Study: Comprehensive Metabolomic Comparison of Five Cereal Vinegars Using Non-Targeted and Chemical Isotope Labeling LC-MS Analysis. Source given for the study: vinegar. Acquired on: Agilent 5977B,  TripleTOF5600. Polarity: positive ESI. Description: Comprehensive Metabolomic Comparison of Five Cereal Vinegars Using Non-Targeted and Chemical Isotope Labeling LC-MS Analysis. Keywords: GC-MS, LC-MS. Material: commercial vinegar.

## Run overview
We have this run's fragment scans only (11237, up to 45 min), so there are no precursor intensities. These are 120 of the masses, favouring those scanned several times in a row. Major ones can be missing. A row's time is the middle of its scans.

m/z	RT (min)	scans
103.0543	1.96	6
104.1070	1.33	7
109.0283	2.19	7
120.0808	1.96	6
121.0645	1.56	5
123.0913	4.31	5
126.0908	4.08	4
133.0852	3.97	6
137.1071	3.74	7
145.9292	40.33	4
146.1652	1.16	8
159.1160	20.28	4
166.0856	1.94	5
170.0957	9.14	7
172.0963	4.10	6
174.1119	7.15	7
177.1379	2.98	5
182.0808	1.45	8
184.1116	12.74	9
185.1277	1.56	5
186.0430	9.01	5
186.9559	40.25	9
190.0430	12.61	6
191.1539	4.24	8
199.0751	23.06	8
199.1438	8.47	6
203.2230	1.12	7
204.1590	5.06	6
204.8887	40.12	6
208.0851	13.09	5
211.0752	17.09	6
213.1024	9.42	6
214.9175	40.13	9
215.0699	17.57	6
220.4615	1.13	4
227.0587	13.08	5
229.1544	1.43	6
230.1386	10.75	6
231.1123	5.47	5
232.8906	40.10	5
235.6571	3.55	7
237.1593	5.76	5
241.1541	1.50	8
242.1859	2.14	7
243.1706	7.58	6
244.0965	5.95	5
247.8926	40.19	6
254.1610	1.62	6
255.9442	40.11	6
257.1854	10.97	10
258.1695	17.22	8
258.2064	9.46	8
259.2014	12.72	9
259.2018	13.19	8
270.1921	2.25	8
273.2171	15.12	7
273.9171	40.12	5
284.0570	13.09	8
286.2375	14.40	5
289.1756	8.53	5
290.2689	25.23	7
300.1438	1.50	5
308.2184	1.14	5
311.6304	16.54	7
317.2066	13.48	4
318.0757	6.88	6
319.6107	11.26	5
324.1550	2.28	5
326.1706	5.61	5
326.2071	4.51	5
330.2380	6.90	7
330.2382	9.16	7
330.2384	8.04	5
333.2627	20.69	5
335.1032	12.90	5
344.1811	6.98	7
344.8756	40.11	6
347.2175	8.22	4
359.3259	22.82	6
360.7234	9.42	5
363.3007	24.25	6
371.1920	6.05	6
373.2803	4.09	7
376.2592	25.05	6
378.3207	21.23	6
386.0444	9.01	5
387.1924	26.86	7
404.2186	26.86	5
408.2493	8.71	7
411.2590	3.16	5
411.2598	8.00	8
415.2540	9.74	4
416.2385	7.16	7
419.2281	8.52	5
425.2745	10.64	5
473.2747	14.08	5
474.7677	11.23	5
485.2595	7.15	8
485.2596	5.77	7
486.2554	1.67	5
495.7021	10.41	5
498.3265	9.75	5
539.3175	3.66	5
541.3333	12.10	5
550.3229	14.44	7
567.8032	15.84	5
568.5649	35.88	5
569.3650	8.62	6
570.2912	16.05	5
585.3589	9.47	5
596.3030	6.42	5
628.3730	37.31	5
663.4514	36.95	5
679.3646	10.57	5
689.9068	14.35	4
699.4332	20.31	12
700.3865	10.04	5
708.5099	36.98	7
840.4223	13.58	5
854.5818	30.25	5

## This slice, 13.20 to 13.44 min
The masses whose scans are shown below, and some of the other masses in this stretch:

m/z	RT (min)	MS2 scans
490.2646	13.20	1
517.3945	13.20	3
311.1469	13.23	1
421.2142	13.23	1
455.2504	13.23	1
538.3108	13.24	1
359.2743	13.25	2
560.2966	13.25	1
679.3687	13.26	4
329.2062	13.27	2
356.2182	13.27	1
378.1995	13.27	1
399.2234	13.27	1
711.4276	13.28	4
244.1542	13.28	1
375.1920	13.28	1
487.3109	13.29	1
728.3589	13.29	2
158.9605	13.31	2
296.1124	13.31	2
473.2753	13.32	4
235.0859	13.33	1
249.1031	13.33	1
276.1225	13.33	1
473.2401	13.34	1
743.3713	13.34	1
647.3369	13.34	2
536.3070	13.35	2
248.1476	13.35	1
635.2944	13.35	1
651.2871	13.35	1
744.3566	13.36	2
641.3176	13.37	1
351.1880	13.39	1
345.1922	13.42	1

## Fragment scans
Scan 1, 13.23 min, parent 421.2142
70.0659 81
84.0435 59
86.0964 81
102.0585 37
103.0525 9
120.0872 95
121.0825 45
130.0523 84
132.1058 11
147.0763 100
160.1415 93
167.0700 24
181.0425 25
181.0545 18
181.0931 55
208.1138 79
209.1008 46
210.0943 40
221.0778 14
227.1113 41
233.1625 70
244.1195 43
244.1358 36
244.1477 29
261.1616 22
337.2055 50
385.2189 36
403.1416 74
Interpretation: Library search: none. No formula scored well. Fragments with one fitting formula: 147.0763 C5H11N2O3+, 86.0964 C5H12N+, 70.0659 C4H8N+. Often a marker: 86.0964 (leucine or isoleucine immonium), 70.0659 (proline immonium); isomers are possible.

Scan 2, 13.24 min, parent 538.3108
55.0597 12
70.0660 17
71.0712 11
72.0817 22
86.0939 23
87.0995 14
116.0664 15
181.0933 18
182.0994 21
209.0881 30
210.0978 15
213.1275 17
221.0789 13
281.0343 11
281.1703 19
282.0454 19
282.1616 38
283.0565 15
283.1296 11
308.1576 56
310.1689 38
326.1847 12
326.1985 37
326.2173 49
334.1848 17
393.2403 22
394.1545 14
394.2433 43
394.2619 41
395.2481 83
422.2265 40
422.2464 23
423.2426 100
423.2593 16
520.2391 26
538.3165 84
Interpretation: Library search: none. No formula scored well. Fragments with one fitting formula: 72.0817 C4H10N+, 70.0660 C4H8N+. Often a marker: 70.0660 (proline immonium); isomers are possible.

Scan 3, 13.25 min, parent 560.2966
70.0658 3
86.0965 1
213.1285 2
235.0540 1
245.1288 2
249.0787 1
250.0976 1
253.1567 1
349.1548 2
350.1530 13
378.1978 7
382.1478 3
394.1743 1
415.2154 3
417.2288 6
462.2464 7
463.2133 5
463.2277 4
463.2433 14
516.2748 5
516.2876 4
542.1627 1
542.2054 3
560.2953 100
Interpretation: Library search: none. No formula scored well. Fragments with one fitting formula: 86.0965 C5H12N+, 70.0658 C4H8N+. Often a marker: 70.0658 (proline immonium); isomers are possible.

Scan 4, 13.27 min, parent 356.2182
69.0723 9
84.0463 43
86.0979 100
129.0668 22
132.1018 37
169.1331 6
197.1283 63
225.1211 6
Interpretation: Tentative composition C17H30N3O5+. Another ion of the same compound would help confirm this.

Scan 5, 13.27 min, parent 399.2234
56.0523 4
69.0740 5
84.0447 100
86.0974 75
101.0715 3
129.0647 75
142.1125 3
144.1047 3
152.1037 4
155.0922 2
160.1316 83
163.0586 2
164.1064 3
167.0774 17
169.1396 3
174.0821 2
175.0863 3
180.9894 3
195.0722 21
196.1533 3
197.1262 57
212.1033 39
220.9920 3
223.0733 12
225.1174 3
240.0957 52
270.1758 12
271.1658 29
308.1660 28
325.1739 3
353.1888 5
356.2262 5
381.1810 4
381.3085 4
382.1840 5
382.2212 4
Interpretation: Ion C18H31N4O6+, likely [M+H]+ of C18H30N4O6; structure open. Estimated probability 0.92. Likely class: Carboxylic acids and derivatives.
Fragment ions:
84.0447: C4H6NO+
86.0974: C5H12N+
152.1037: C4H14N3O3+
195.0722: C4H11N4O5+
197.1262: C5H17N4O4+
212.1033: C9H14N3O3+
223.0733: C10H11N2O4+
271.1658: C13H23N2O4+

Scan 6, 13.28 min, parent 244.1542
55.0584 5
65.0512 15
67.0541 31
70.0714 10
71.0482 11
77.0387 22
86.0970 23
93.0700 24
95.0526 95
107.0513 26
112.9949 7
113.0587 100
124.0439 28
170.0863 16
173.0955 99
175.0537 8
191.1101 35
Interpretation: Tentative composition C12H22NO4+.

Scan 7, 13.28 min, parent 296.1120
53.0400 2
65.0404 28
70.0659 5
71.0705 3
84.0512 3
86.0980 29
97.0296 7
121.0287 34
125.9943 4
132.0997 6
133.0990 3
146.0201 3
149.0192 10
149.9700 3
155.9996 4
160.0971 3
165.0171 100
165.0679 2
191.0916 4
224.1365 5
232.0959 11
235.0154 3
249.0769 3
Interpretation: Tentative composition C14H18NO6+. This scan alone may not settle the call.

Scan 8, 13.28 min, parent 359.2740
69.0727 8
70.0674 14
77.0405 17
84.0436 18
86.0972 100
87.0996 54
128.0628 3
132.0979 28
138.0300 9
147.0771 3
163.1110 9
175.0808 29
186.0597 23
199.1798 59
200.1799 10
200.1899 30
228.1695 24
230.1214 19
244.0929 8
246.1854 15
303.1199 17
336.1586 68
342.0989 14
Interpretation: Tentative composition C18H36N3O4+. What was isolated is the M+1 isotope of that ion.

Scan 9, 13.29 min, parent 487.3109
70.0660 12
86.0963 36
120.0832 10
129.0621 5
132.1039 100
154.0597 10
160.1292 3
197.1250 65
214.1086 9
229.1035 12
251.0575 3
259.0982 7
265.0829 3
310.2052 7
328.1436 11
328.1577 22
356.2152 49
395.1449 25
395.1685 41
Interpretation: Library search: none. No formula scored well. Fragments with one fitting formula: 86.0963 C5H12N+, 70.0660 C4H8N+. Often a marker: 86.0963 (leucine or isoleucine immonium); isomers are possible.

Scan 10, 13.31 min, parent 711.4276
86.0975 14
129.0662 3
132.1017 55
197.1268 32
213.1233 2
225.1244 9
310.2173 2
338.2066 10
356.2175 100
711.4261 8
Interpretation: Ion formula C34H59N6O10+; adduct and structure open. Estimated probability 0.96.
Fragment ions:
86.0975: C5H12N+
132.1017: C6H14NO2+
197.1268: C8H15N5O+•
225.1244: C11H17N2O3+
356.2175: C17H30N3O5+
711.4261: precursor

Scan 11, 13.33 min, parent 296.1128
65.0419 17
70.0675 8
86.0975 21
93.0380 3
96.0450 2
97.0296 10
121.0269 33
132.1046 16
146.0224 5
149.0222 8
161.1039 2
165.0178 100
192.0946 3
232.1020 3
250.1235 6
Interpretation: Ion C14H18NO6+, likely [M+H]+ of C14H17NO6; structure open. This scan alone may not settle the call. Estimated probability 0.72.
Fragment ions:
86.0975: C5H12N+
97.0296: C5H5O2+
165.0178: C8H5O4+

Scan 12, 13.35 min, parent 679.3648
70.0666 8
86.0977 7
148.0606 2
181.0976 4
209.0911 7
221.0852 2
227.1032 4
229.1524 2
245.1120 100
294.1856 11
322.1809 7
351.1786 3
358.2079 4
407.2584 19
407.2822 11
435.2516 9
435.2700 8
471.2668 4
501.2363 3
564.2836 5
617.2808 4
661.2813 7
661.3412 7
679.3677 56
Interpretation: Ion C32H51N6O10+, likely [M+H]+ of C32H50N6O10; structure open. This scan alone may not settle the call. Estimated probability 0.78.
Fragment ions:
294.1856: C20H24NO+
322.1809: C21H24NO2+
679.3677: precursor

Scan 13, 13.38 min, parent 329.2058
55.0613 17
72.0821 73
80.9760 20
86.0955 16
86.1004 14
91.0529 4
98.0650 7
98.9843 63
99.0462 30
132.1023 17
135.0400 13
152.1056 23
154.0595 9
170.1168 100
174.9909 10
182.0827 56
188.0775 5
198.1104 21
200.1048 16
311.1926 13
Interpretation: Ion C16H29N2O5+, likely [M+H]+ of C16H28N2O5; structure open.

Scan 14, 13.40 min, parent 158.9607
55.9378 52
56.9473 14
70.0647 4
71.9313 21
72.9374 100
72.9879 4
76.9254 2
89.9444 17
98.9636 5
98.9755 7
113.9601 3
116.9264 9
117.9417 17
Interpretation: Likely inorganic or metal-containing ion. Estimated probability 0.80.

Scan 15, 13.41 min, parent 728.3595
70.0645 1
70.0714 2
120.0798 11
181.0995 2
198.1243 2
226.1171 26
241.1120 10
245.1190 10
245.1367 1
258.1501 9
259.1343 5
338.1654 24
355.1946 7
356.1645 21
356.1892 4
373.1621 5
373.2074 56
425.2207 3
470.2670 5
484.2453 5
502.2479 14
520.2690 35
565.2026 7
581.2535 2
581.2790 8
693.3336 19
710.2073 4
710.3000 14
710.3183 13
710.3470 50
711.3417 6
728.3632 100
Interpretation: Formula C36H47F2N7O7 ([M+H]+), rings plus double bonds: 16. No structure assigned.
Fragment ions:
241.1120: C7H15F2N4O3+
710.3470: C36H46F2N7O6+ (H2O lost)
728.3632: precursor

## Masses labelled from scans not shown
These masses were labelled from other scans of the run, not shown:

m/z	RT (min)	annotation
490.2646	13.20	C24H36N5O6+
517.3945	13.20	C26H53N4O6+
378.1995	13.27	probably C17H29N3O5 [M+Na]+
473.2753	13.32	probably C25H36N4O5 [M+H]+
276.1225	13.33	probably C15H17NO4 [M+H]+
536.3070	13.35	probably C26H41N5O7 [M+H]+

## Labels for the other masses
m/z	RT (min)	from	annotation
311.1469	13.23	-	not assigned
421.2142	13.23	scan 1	not assigned
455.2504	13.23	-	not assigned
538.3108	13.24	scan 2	not assigned
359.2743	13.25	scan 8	perhaps an isotope peak of C18H36N3O4+
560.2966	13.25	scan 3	not assigned
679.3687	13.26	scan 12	probably C32H50N6O10 [M+H]+
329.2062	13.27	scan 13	probably C16H28N2O5 [M+H]+
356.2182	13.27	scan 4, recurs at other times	tentatively C17H30N3O5+ (perhaps background, or a peak's tail)
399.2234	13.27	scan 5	probably C18H30N4O6 [M+H]+
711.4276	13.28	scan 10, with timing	probably [2M+H]+ of the molecule that gives 378.1995 (C17H29N3O5)
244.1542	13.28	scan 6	tentatively C12H22NO4+
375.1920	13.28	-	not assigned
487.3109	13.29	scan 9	not assigned
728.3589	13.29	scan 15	probably C36H47F2N7O7 [M+H]+
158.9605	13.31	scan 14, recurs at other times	probably an inorganic or metal-containing ion (perhaps background, or a peak's tail)
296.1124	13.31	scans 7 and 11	probably C14H17NO6 [M+H]+
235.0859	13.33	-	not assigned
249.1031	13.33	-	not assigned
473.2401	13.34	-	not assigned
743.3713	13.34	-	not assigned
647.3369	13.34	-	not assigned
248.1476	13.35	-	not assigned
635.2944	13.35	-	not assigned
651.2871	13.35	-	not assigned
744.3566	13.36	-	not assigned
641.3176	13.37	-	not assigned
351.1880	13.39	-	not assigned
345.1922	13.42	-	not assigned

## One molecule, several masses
- At 13.27 min, 2 masses probably come from one molecule, C17H29N3O5: 378.1995 [M+Na]+ and 711.4276 [2M+H]+.